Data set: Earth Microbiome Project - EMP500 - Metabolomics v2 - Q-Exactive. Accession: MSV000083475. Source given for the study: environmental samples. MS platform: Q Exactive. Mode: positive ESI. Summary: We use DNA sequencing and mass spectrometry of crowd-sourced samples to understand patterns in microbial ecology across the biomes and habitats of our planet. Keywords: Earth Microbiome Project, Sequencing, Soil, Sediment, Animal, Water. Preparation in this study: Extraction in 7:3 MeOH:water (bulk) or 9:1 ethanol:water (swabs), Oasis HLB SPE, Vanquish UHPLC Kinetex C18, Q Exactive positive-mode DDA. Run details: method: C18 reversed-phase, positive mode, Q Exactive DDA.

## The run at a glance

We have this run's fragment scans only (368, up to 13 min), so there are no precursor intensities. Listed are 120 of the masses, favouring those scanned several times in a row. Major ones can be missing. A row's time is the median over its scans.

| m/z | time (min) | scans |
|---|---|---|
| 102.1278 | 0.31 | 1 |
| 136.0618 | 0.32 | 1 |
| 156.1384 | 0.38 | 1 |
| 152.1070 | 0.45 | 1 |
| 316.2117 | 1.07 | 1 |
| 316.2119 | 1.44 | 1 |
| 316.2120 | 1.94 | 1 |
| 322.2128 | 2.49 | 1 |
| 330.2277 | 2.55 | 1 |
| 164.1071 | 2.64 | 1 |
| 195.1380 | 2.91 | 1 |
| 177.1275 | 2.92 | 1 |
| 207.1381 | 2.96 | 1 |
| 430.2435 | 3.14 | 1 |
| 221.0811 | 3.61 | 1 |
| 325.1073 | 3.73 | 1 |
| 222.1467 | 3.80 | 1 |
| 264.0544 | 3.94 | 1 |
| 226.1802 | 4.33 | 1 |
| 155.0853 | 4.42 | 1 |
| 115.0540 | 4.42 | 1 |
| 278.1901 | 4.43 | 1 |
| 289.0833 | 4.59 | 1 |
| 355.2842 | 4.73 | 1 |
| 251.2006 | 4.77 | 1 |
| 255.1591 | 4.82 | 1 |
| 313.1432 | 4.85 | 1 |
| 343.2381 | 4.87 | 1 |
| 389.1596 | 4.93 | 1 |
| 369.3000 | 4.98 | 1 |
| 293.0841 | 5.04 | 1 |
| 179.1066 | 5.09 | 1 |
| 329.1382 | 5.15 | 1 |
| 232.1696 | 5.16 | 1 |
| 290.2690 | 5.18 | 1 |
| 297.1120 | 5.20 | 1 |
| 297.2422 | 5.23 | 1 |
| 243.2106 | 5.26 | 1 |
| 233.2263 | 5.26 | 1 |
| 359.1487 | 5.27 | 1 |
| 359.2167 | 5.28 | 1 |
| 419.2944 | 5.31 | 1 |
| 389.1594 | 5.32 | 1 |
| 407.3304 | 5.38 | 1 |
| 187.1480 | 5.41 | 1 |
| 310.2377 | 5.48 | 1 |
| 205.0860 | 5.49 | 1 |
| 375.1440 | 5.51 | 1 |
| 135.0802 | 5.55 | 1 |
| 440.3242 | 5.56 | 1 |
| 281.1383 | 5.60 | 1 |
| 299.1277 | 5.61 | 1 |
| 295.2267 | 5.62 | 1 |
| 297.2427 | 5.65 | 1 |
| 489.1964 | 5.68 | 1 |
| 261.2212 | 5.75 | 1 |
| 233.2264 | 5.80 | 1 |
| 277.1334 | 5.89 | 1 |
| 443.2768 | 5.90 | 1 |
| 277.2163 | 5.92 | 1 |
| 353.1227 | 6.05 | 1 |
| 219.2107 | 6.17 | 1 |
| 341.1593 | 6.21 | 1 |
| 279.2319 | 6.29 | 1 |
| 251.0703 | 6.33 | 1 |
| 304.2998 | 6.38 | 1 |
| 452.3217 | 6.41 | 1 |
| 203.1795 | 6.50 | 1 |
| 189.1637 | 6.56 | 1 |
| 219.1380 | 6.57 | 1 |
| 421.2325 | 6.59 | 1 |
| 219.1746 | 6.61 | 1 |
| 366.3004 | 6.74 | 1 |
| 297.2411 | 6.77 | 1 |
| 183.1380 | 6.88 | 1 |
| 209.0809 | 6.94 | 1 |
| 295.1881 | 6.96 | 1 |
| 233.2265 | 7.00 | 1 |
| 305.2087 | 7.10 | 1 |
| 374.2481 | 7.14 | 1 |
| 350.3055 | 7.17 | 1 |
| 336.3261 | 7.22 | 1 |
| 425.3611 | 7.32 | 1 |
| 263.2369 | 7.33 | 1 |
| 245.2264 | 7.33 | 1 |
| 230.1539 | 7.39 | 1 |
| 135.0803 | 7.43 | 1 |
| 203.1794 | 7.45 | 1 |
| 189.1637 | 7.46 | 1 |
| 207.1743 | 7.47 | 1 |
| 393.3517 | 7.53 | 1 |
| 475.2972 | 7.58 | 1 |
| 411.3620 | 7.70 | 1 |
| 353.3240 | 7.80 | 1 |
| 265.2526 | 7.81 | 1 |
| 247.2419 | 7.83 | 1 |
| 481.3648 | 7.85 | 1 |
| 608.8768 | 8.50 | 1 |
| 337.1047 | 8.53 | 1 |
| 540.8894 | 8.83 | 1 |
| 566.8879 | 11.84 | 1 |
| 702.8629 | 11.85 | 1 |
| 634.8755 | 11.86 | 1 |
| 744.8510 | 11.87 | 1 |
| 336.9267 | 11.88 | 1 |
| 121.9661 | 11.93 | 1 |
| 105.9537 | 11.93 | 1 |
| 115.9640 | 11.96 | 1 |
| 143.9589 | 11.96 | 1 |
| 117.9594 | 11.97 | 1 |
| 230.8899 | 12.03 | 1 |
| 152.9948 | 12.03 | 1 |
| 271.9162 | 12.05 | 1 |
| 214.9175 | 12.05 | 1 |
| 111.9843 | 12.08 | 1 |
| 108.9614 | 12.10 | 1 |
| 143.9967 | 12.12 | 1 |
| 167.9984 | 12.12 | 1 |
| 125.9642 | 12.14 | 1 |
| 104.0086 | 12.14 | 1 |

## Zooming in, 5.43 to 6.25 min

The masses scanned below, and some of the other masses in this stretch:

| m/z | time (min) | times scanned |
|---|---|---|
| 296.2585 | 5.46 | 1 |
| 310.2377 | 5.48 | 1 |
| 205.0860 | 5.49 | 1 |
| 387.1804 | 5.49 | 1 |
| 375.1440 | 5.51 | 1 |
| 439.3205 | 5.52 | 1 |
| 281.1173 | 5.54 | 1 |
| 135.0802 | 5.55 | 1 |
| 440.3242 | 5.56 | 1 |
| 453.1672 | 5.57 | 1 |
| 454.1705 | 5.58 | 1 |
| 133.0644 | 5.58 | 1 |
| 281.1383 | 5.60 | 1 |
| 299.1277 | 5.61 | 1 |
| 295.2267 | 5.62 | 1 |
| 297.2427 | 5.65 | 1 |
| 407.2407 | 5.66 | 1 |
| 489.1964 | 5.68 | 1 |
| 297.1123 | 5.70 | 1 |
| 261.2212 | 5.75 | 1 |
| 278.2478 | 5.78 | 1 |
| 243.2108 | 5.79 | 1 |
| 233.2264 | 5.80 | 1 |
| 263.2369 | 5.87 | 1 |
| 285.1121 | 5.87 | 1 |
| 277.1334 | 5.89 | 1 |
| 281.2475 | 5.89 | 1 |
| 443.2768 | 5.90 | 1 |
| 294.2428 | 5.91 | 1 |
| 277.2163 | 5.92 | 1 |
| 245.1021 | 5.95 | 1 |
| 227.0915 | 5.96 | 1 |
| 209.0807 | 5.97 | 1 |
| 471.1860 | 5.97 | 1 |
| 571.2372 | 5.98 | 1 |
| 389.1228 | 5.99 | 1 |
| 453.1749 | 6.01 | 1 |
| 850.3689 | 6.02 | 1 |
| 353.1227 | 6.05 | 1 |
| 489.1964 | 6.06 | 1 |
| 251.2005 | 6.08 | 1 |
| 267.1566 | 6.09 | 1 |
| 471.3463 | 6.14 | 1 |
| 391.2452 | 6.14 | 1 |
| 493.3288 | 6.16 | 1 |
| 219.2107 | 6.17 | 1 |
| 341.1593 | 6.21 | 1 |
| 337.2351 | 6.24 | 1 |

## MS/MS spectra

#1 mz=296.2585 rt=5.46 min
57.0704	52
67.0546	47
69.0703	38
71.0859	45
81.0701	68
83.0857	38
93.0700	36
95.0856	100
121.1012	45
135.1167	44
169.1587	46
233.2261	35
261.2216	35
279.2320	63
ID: The ion is C18H34NO2+. Estimated probability 1.00.
Peak assignments:
  m/z 57.0704 C4H9+
  m/z 67.0546 C5H7+
  m/z 69.0703 C5H9+
  m/z 71.0859 C5H11+
  m/z 81.0701 C6H9+
  m/z 83.0857 C6H11+
  m/z 93.0700 C7H9+
  m/z 95.0856 C7H11+
  m/z 121.1012 C9H13+ (loss of C9H21NO2)
  m/z 135.1167 C10H15+ (loss of C8H19NO2)
  m/z 169.1587 C11H21O+ (loss of C7H13NO)
  m/z 233.2261 C17H29+ (loss of CH5NO2)
  m/z 261.2216 C18H29O+ (loss of H2O + NH3)
  m/z 279.2320 C18H31O2+ (loss of NH3)

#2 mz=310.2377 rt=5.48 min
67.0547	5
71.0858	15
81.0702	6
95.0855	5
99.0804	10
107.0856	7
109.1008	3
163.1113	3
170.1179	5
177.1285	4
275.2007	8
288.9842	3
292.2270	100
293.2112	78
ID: The ion is C18H32NO3+. Another ion of the same compound would help confirm this. Estimated probability 0.95.
Peak assignments:
  m/z 67.0547 C5H7+
  m/z 71.0858 C5H11+
  m/z 81.0702 C6H9+
  m/z 95.0855 C7H11+
  m/z 99.0804 C6H11O+
  m/z 107.0856 C8H11+
  m/z 170.1179 C9H16NO2+ (loss of C9H16O)
  m/z 275.2007 C18H27O2+ (loss of H2O + NH3)
  m/z 292.2270 C18H30NO2+ (loss of H2O)
  m/z 293.2112 C18H29O3+ (loss of NH3)

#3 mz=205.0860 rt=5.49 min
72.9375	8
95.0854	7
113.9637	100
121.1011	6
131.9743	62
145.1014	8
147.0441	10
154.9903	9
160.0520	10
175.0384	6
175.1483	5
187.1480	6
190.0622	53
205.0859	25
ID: Best ion formula, uncertain: C12H13O3+. Another ion of the same compound would help confirm this. Some main peaks are unassigned, so the spectrum may be mixed.

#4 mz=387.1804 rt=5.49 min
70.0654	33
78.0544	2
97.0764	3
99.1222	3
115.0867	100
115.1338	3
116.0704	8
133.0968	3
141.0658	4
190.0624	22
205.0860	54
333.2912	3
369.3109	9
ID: Fragments with one fitting formula: 116.0704 C5H10NO2+, 115.0867 C5H11N2O+, 70.0654 C4H8N+. Commonly read as 70.0654 (proline immonium), though other structures fit.

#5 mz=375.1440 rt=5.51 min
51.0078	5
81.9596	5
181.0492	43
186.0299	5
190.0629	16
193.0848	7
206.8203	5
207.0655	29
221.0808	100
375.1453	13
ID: C20H23O7+; most likely C20H22O7 as [M+H]+. No structure assigned. Estimated probability 0.83.
Chance of each structure for C20H22O7 [M+H]+:
  COc1cc(OC)c2c(c1)OC(c1cc(OC)c(OC)c(OC)c1)CC2=O 13%
  Rubone, COc1cc(O)c(C(=O)C=Cc2cc(OC)c(OC)cc2OC)c(OC)c1 13%
  COc1cc(O)c(C(=O)C=Cc2cc(OC)c(OC)c(OC)c2)c(OC)c1 4%
  not listed 70%
Peak assignments:
  m/z 181.0492 C9H9O4+ (loss of C11H14O3)
  m/z 190.0629 C11H10O3+•
  m/z 207.0655 C11H11O4+ (loss of C9H12O3)
  m/z 221.0808 C12H13O4+ (loss of C8H10O3)
  m/z 375.1453 C20H23O7+ precursor

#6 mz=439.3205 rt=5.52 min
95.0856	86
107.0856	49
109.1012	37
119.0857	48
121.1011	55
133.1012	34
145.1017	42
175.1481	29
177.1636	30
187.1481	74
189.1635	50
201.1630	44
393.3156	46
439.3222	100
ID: The ion is C29H43O3+. Estimated probability 0.99.
Peak assignments:
  m/z 95.0856 C7H11+
  m/z 107.0856 C8H11+
  m/z 109.1012 C8H13+
  m/z 119.0857 C9H11+
  m/z 121.1011 C9H13+
  m/z 133.1012 C10H13+
  m/z 145.1017 C11H13+
  m/z 175.1481 C13H19+
  m/z 177.1636 C13H21+
  m/z 187.1481 C14H19+
  m/z 189.1635 C14H21+
  m/z 201.1630 C15H21+
  m/z 393.3156 C28H41O+ (loss of CH2O2)
  m/z 439.3222 C29H43O3+ precursor

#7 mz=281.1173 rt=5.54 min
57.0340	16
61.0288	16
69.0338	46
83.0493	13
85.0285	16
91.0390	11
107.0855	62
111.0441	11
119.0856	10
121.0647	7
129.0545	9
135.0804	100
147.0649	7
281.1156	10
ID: Best ion formula, uncertain: C18H17O3+. Another ion of the same compound would help confirm this. Estimated probability 0.81.
Peak assignments:
  m/z 57.0340 C3H5O+
  m/z 61.0288 C2H5O2+
  m/z 69.0338 C4H5O+
  m/z 83.0493 C5H7O+ (loss of C13H10O2)
  m/z 85.0285 C4H5O2+ (loss of C14H12O)
  m/z 91.0390 C3H7O3+ (loss of C15H10)
  m/z 107.0855 C8H11+ (loss of C10H6O3)
  m/z 111.0441 C6H7O2+ (loss of C12H10O)
  m/z 119.0856 C9H11+ (loss of C9H6O3)
  m/z 121.0647 C8H9O+ (loss of C10H8O2)
  m/z 129.0545 C6H9O3+ (loss of C12H8)
  m/z 135.0804 C9H11O+ (loss of C9H6O2)
  m/z 281.1156 C18H17O3+ precursor

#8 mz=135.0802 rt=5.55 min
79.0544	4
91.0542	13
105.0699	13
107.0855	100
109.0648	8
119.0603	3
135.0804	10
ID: The ion is C9H11O+. Estimated probability 1.00. Likely class: Benzene and substituted derivatives.
Peak assignments:
  m/z 91.0542 C7H7+ (loss of C2H4O)
  m/z 105.0699 C8H9+ (loss of CH2O)
  m/z 107.0855 C8H11+ (loss of CO)
  m/z 109.0648 C7H9O+ (loss of C2H2)
  m/z 135.0804 C9H11O+ precursor

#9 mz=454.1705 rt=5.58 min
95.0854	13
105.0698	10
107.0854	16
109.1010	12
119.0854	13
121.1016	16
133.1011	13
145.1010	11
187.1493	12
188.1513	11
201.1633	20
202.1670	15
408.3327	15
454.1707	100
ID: Fragments with one fitting formula: 145.1010 C11H13+, 133.1011 C10H13+, 121.1016 C9H13+, 119.0854 C9H11+, 109.1010 C8H13+, 107.0854 C8H11+, 105.0698 C8H9+, 95.0854 C7H11+.

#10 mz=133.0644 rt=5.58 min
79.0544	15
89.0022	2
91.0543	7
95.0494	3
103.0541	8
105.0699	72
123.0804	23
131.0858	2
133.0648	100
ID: The ion is C9H9O+. Estimated probability 1.00. Likely class: Benzene and substituted derivatives.
Peak assignments:
  m/z 79.0544 C6H7+ (loss of C3H2O)
  m/z 91.0543 C7H7+ (loss of C2H2O)
  m/z 103.0541 C8H7+ (loss of CH2O)
  m/z 105.0699 C8H9+ (loss of CO)
  m/z 133.0648 C9H9O+ precursor

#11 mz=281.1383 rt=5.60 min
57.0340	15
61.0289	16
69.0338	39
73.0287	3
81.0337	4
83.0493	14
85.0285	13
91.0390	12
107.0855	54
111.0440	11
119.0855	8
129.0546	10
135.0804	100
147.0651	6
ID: The ion is C15H21O5+. Estimated probability 1.00.
Chance of each structure for C15H22O6 [M+H-H2O]+:
  Cc1ccc(C2OC(CO)C(O)C(C(O)CO)O2)cc1C 27%
  Cc1ccc(C2OCC(O)C(C(O)C(O)CO)O2)cc1C 9%
  Cc1ccc(C2OCC(O)C(C(O)C(O)CO)O2)c(C)c1 7%
  not listed 57%
Peak assignments:
  m/z 57.0340 C3H5O+
  m/z 61.0289 C2H5O2+
  m/z 69.0338 C4H5O+
  m/z 81.0337 C5H5O+
  m/z 83.0493 C5H7O+ (loss of C10H14O4)
  m/z 85.0285 C4H5O2+ (loss of C11H16O3)
  m/z 91.0390 C3H7O3+ (loss of C12H14O2)
  m/z 107.0855 C8H11+ (loss of C7H10O5)
  m/z 111.0440 C6H7O2+ (loss of C9H14O3)
  m/z 119.0855 C9H11+ (loss of C6H10O5)
  m/z 129.0546 C6H9O3+ (loss of C9H12O2)
  m/z 135.0804 C9H11O+ (loss of C6H10O4)
  m/z 147.0651 C6H11O4+ (loss of C9H10O)

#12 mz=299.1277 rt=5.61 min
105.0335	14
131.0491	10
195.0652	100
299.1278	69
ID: C18H19O4+; most likely C18H18O4 as [M+H]+. No structure assigned. Estimated probability 0.99.
Peak assignments:
  m/z 105.0335 C7H5O+ (loss of C11H14O3)
  m/z 131.0491 C9H7O+ (loss of C9H12O3)
  m/z 195.0652 C10H11O4+ (loss of C8H8)
  m/z 299.1278 C18H19O4+ precursor

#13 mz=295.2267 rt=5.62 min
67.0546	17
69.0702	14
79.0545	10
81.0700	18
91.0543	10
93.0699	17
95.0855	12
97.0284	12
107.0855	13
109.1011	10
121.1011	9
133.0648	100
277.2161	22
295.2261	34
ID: The ion is C18H31O3+. Estimated probability 1.00.
Peak assignments:
  m/z 67.0546 C5H7+
  m/z 69.0702 C5H9+
  m/z 79.0545 C6H7+
  m/z 81.0700 C6H9+
  m/z 91.0543 C7H7+
  m/z 93.0699 C7H9+
  m/z 95.0855 C7H11+
  m/z 97.0284 C5H5O2+ (loss of C13H26O)
  m/z 107.0855 C8H11+ (loss of C10H20O3)
  m/z 109.1011 C8H13+ (loss of C10H18O3)
  m/z 121.1011 C9H13+ (loss of C9H18O3)
  m/z 133.0648 C9H9O+
  m/z 277.2161 C18H29O2+ (loss of H2O)
  m/z 295.2261 C18H31O3+ precursor

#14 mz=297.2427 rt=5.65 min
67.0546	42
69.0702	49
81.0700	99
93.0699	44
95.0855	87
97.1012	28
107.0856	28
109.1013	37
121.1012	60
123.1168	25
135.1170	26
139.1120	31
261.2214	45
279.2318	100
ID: The ion is C18H33O3+. Estimated probability 1.00.
Peak assignments:
  m/z 67.0546 C5H7+
  m/z 69.0702 C5H9+
  m/z 81.0700 C6H9+
  m/z 93.0699 C7H9+
  m/z 95.0855 C7H11+
  m/z 97.1012 C7H13+
  m/z 107.0856 C8H11+ (loss of C10H22O3)
  m/z 109.1013 C8H13+ (loss of C10H20O3)
  m/z 121.1012 C9H13+ (loss of C9H20O3)
  m/z 123.1168 C9H15+ (loss of C9H18O3)
  m/z 135.1170 C10H15+ (loss of C8H18O3)
  m/z 139.1120 C9H15O+ (loss of C9H18O2)
  m/z 261.2214 C18H29O+ (loss of 2 H2O)
  m/z 279.2318 C18H31O2+ (loss of H2O)

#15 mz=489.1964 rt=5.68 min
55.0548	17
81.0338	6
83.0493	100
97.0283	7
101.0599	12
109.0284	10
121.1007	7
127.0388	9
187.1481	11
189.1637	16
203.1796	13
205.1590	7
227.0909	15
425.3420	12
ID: The ion is C22H33O12+. Estimated probability 0.99.
Peak assignments:
  m/z 55.0548 C4H7+
  m/z 81.0338 C5H5O+
  m/z 83.0493 C5H7O+
  m/z 97.0283 C5H5O2+
  m/z 101.0599 C5H9O2+
  m/z 109.0284 C6H5O2+
  m/z 121.1007 C9H13+
  m/z 127.0388 C6H7O3+
  m/z 187.1481 C14H19+
  m/z 189.1637 C14H21+
  m/z 203.1796 C15H23+
  m/z 205.1590 C14H21O+
  m/z 227.0909 C11H15O5+

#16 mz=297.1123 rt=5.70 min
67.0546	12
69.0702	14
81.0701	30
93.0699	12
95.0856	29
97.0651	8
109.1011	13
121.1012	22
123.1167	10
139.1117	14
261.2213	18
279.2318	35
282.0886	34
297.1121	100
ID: C18H17O4+; most likely C18H16O4 as [M+H]+. No structure assigned. Estimated probability 0.93.
Peak assignments:
  m/z 67.0546 C5H7+
  m/z 69.0702 C5H9+
  m/z 81.0701 C6H9+
  m/z 93.0699 C7H9+
  m/z 95.0856 C7H11+
  m/z 97.0651 C6H9O+
  m/z 282.0886 C17H14O4+•
  m/z 297.1121 C18H17O4+ precursor

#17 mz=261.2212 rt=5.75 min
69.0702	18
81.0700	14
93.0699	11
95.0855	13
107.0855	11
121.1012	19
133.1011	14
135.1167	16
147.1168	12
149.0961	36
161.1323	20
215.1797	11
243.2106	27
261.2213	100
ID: The ion is C18H29O+. Estimated probability 1.00. Likely class: Fatty Acyls.
Peak assignments:
  m/z 69.0702 C5H9+ (loss of C13H20O)
  m/z 81.0700 C6H9+ (loss of C12H20O)
  m/z 93.0699 C7H9+ (loss of C11H20O)
  m/z 95.0855 C7H11+ (loss of C11H18O)
  m/z 107.0855 C8H11+ (loss of C10H18O)
  m/z 121.1012 C9H13+ (loss of C9H16O)
  m/z 133.1011 C10H13+ (loss of C8H16O)
  m/z 135.1167 C10H15+ (loss of C8H14O)
  m/z 147.1168 C11H15+ (loss of C7H14O)
  m/z 149.0961 C10H13O+ (loss of C8H16)
  m/z 161.1323 C12H17+ (loss of C6H12O)
  m/z 215.1797 C16H23+ (loss of C2H6O)
  m/z 243.2106 C18H27+ (loss of H2O)
  m/z 261.2213 C18H29O+ precursor

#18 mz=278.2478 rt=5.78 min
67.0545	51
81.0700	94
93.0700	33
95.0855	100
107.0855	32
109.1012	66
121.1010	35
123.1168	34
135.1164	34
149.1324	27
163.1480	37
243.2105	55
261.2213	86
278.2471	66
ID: The ion is C18H32NO+. Estimated probability 0.98. Likely class: Fatty Acyls.
Peak assignments:
  m/z 67.0545 C5H7+
  m/z 81.0700 C6H9+ (loss of C12H23NO)
  m/z 93.0700 C7H9+ (loss of C11H23NO)
  m/z 95.0855 C7H11+ (loss of C11H21NO)
  m/z 107.0855 C8H11+ (loss of C10H21NO)
  m/z 109.1012 C8H13+ (loss of C10H19NO)
  m/z 121.1010 C9H13+ (loss of C9H19NO)
  m/z 123.1168 C9H15+ (loss of C9H17NO)
  m/z 135.1164 C10H15+ (loss of C8H17NO)
  m/z 149.1324 C11H17+ (loss of C7H15NO)
  m/z 163.1480 C12H19+ (loss of C6H13NO)
  m/z 243.2105 C18H27+ (loss of H2O + NH3)
  m/z 261.2213 C18H29O+ (loss of NH3)
  m/z 278.2471 C18H32NO+ precursor

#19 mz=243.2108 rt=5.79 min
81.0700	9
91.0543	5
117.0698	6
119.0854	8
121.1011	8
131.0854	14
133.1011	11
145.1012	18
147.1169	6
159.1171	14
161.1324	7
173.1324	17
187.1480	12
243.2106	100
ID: The ion is C18H27+. Estimated probability 1.00.
Peak assignments:
  m/z 81.0700 C6H9+ (loss of C12H18)
  m/z 91.0543 C7H7+ (loss of C11H20)
  m/z 117.0698 C9H9+ (loss of C9H18)
  m/z 119.0854 C9H11+ (loss of C9H16)
  m/z 121.1011 C9H13+ (loss of C9H14)
  m/z 131.0854 C10H11+ (loss of C8H16)
  m/z 133.1011 C10H13+ (loss of C8H14)
  m/z 145.1012 C11H13+ (loss of C7H14)
  m/z 147.1169 C11H15+ (loss of C7H12)
  m/z 159.1171 C12H15+ (loss of C6H12)
  m/z 161.1324 C12H17+ (loss of C6H10)
  m/z 173.1324 C13H17+ (loss of C5H10)
  m/z 187.1480 C14H19+ (loss of C4H8)
  m/z 243.2106 C18H27+ precursor

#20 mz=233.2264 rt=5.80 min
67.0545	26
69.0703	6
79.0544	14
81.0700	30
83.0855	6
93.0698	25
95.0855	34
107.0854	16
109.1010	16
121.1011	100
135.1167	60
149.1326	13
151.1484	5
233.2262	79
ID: The ion is C17H29+. Estimated probability 1.00.
Peak assignments:
  m/z 67.0545 C5H7+ (loss of C12H22)
  m/z 69.0703 C5H9+ (loss of C12H20)
  m/z 79.0544 C6H7+ (loss of C11H22)
  m/z 81.0700 C6H9+ (loss of C11H20)
  m/z 83.0855 C6H11+ (loss of C11H18)
  m/z 93.0698 C7H9+ (loss of C10H20)
  m/z 95.0855 C7H11+ (loss of C10H18)
  m/z 107.0854 C8H11+ (loss of C9H18)
  m/z 109.1010 C8H13+ (loss of C9H16)
  m/z 121.1011 C9H13+ (loss of C8H16)
  m/z 135.1167 C10H15+ (loss of C7H14)
  m/z 149.1326 C11H17+ (loss of C6H12)
  m/z 151.1484 C11H19+ (loss of C6H10)
  m/z 233.2262 C17H29+ precursor

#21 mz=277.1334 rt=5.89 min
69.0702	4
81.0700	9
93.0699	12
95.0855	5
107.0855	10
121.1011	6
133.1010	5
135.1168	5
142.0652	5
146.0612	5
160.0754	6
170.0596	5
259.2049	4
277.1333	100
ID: The ion is C18H17N2O+. Estimated probability 0.96.
Peak assignments:
  m/z 69.0702 C5H9+
  m/z 81.0700 C6H9+ (loss of C12H8N2O)
  m/z 93.0699 C7H9+ (loss of C11H8N2O)
  m/z 95.0855 C7H11+ (loss of C11H6N2O)
  m/z 107.0855 C8H11+ (loss of C10H6N2O)
  m/z 133.1010 C10H13+ (loss of C8H4N2O)
  m/z 142.0652 C10H8N+ (loss of C8H9NO)
  m/z 160.0754 C10H10NO+ (loss of C8H7N)
  m/z 170.0596 C11H8NO+ (loss of C7H9N)
  m/z 277.1333 C18H17N2O+ precursor

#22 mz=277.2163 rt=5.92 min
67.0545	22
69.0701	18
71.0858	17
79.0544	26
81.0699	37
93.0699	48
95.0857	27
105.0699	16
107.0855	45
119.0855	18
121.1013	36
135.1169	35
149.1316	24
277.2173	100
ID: The ion is C18H29O2+. Estimated probability 1.00.
Peak assignments:
  m/z 67.0545 C5H7+
  m/z 69.0701 C5H9+
  m/z 71.0858 C5H11+
  m/z 79.0544 C6H7+ (loss of C12H22O2)
  m/z 81.0699 C6H9+ (loss of C12H20O2)
  m/z 93.0699 C7H9+ (loss of C11H20O2)
  m/z 95.0857 C7H11+ (loss of C11H18O2)
  m/z 105.0699 C8H9+ (loss of C10H20O2)
  m/z 107.0855 C8H11+ (loss of C10H18O2)
  m/z 119.0855 C9H11+ (loss of C9H18O2)
  m/z 121.1013 C9H13+ (loss of C9H16O2)
  m/z 135.1169 C10H15+ (loss of C8H14O2)
  m/z 149.1316 C11H17+ (loss of C7H12O2)
  m/z 277.2173 C18H29O2+ precursor

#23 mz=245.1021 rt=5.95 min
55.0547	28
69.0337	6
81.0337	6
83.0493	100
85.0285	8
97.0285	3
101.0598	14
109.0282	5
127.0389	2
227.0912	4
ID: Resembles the [M+H]+ spectrum of 2-methyl-3-[(2S,3R,4S,5S,6R)-3,4,5-trihydroxy-6-(hydroxymethyl)oxan-2-yl]oxypyran-4-one (Cc1occc(=O)c1OC1OC(CO)C(O)C(O)C1O, m/z 289.0918); the precursor differs by -CO2. Likely C11H16O6, observed as [M+H]+. Probably a carboxyl group missing; the site is not known. The scaffold is a hypothesis.
Peak assignments:
  m/z 69.0337 C4H5O+ (loss of C7H12O5)
  m/z 81.0337 C5H5O+ (loss of C6H12O5)
  m/z 83.0493 C5H7O+ (loss of C6H10O5)
  m/z 85.0285 C4H5O2+ (loss of C7H12O4)
  m/z 97.0285 C5H5O2+ (loss of C6H12O4)
  m/z 101.0598 C5H9O2+ (loss of C6H8O4)
  m/z 109.0282 C6H5O2+ (loss of C5H12O4)
  m/z 127.0389 C6H7O3+ (loss of C5H10O3)

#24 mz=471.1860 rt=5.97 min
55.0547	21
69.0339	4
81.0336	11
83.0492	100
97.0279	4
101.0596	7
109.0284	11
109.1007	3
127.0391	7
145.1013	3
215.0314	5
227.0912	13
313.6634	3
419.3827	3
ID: The ion is C22H31O11+. Estimated probability 0.97.
Peak assignments:
  m/z 55.0547 C4H7+
  m/z 81.0336 C5H5O+
  m/z 83.0492 C5H7O+
  m/z 97.0279 C5H5O2+
  m/z 101.0596 C5H9O2+
  m/z 109.0284 C6H5O2+
  m/z 127.0391 C6H7O3+
  m/z 227.0912 C11H15O5+

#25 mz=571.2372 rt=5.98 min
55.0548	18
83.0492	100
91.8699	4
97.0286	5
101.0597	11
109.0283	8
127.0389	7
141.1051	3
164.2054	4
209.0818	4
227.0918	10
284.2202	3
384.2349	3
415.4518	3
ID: Fragments with one fitting formula: 127.0389 C6H7O3+, 109.0283 C6H5O2+, 101.0597 C5H9O2+, 97.0286 C5H5O2+, 83.0492 C5H7O+, 55.0548 C4H7+.

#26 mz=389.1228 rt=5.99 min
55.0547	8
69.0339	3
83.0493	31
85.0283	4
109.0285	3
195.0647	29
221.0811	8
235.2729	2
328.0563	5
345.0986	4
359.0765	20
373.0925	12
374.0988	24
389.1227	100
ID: The ion is C20H21O8+. Estimated probability 0.99. Likely class: Flavonoids.
Peak assignments:
  m/z 55.0547 C4H7+
  m/z 69.0339 C4H5O+
  m/z 83.0493 C5H7O+
  m/z 85.0283 C4H5O2+
  m/z 109.0285 C6H5O2+
  m/z 195.0647 C10H11O4+ (loss of C10H10O4)
  m/z 221.0811 C12H13O4+ (loss of C8H8O4)
  m/z 359.0765 C18H15O8+ (loss of C2H6)
  m/z 373.0925 C19H17O8+ (loss of CH4)
  m/z 374.0988 C19H18O8+•
  m/z 389.1227 C20H21O8+ precursor

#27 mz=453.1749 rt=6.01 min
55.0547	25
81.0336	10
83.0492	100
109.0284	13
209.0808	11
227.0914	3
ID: The ion is C22H29O10+. Estimated probability 0.93.
Chance of each structure for C11H14O5 [2M+H]+:
  CC=C(C)C(=O)OC1C=CC(=O)OC1CO 20%
  not listed 80%
Peak assignments:
  m/z 55.0547 C4H7+
  m/z 81.0336 C5H5O+
  m/z 83.0492 C5H7O+
  m/z 109.0284 C6H5O2+
  m/z 209.0808 C11H13O4+

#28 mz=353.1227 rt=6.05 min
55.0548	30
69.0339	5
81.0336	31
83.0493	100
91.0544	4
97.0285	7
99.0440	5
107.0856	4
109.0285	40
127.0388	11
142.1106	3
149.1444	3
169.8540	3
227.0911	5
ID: Best ion formula, uncertain: C17H21O8+. Estimated probability 0.86.
Peak assignments:
  m/z 55.0548 C4H7+
  m/z 69.0339 C4H5O+
  m/z 81.0336 C5H5O+
  m/z 83.0493 C5H7O+
  m/z 97.0285 C5H5O2+
  m/z 99.0440 C5H7O2+
  m/z 109.0285 C6H5O2+
  m/z 127.0388 C6H7O3+
  m/z 227.0911 C11H15O5+ (loss of C6H6O3)

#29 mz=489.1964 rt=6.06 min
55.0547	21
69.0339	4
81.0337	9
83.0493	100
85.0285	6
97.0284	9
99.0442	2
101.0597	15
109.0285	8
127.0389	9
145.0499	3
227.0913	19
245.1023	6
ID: The ion is C22H33O12+. Estimated probability 0.99.
Peak assignments:
  m/z 55.0547 C4H7+
  m/z 81.0337 C5H5O+
  m/z 83.0493 C5H7O+
  m/z 85.0285 C4H5O2+
  m/z 97.0284 C5H5O2+
  m/z 101.0597 C5H9O2+
  m/z 109.0285 C6H5O2+
  m/z 127.0389 C6H7O3+
  m/z 227.0913 C11H15O5+
  m/z 245.1023 C11H17O6+

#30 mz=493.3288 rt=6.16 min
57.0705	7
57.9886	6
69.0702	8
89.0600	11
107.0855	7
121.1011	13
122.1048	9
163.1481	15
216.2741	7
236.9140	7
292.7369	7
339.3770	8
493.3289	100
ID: Best ion formula, uncertain: C30H46NaO4+. Estimated probability 0.55.
Peak assignments:
  m/z 57.0705 C4H9+
  m/z 69.0702 C5H9+
  m/z 107.0855 C8H11+
  m/z 121.1011 C9H13+
  m/z 163.1481 C12H19+
  m/z 493.3289 C30H46NaO4+ precursor

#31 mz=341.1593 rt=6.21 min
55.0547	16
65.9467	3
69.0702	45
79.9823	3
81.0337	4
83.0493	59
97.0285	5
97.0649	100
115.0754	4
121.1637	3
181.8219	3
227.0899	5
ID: The ion is C17H25O7+. Estimated probability 0.99.
Peak assignments:
  m/z 55.0547 C4H7+
  m/z 69.0702 C5H9+
  m/z 81.0337 C5H5O+
  m/z 83.0493 C5H7O+
  m/z 97.0285 C5H5O2+
  m/z 97.0649 C6H9O+

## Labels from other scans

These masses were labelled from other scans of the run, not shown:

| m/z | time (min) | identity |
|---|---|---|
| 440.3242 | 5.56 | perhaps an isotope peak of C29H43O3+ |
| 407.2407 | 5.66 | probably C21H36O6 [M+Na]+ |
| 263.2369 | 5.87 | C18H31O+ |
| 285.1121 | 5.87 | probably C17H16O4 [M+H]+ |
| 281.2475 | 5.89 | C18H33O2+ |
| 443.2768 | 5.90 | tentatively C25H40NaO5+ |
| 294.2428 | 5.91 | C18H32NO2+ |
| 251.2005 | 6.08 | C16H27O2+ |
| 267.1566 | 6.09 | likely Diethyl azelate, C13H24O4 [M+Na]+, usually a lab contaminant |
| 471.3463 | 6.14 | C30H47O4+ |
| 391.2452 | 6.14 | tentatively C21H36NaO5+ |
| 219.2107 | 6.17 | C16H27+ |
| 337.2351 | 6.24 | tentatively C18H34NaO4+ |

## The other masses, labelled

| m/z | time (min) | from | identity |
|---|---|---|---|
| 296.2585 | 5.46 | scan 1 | C18H34NO2+ |
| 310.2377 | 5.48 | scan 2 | probably C18H32NO3+ |
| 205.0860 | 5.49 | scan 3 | tentatively C12H13O3+ (the spectrum may be mixed) |
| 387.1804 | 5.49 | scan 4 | unknown |
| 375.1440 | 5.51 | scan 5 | probably C20H22O7 [M+H]+ |
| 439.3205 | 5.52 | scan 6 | C29H43O3+ |
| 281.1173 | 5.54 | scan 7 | tentatively C18H17O3+ |
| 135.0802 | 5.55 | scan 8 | C9H11O+ |
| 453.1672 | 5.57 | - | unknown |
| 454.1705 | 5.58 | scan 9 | unknown |
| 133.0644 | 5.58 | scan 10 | C9H9O+ |
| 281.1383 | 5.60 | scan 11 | C15H21O5+ |
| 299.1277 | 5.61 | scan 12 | probably C18H18O4 [M+H]+ |
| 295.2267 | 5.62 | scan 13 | C18H31O3+ |
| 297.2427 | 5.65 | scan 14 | C18H33O3+ |
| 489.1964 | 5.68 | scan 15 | C22H33O12+ |
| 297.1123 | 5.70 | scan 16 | probably C18H16O4 [M+H]+ |
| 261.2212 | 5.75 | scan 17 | C18H29O+ |
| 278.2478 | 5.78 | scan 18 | C18H32NO+ |
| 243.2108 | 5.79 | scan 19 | C18H27+ |
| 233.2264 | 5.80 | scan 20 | C17H29+ |
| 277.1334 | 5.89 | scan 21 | C18H17N2O+ |
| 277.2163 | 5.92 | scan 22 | C18H29O2+ |
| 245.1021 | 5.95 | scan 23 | probably C11H16O6 [M+H]+ |
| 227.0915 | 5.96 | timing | probably [M+H-H2O]+ of the molecule that gives 245.1021 (C11H16O6) |
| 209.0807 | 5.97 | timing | probably [M+H-2H2O]+ of the molecule that gives 245.1021 (C11H16O6) |
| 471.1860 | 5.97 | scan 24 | C22H31O11+ |
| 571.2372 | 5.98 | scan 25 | unknown |
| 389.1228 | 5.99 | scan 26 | C20H21O8+ |
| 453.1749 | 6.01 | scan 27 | C22H29O10+ |
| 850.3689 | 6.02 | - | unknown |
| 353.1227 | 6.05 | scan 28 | tentatively C17H21O8+ |
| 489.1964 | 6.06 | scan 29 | C22H33O12+ |
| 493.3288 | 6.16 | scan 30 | tentatively C30H46NaO4+ |
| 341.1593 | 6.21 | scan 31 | C17H25O7+ |

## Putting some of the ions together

- At 5.95 min, 3 masses probably come from one molecule, C11H16O6: 245.1021 [M+H]+, 227.0915 [M+H-H2O]+ and 209.0807 [M+H-2H2O]+.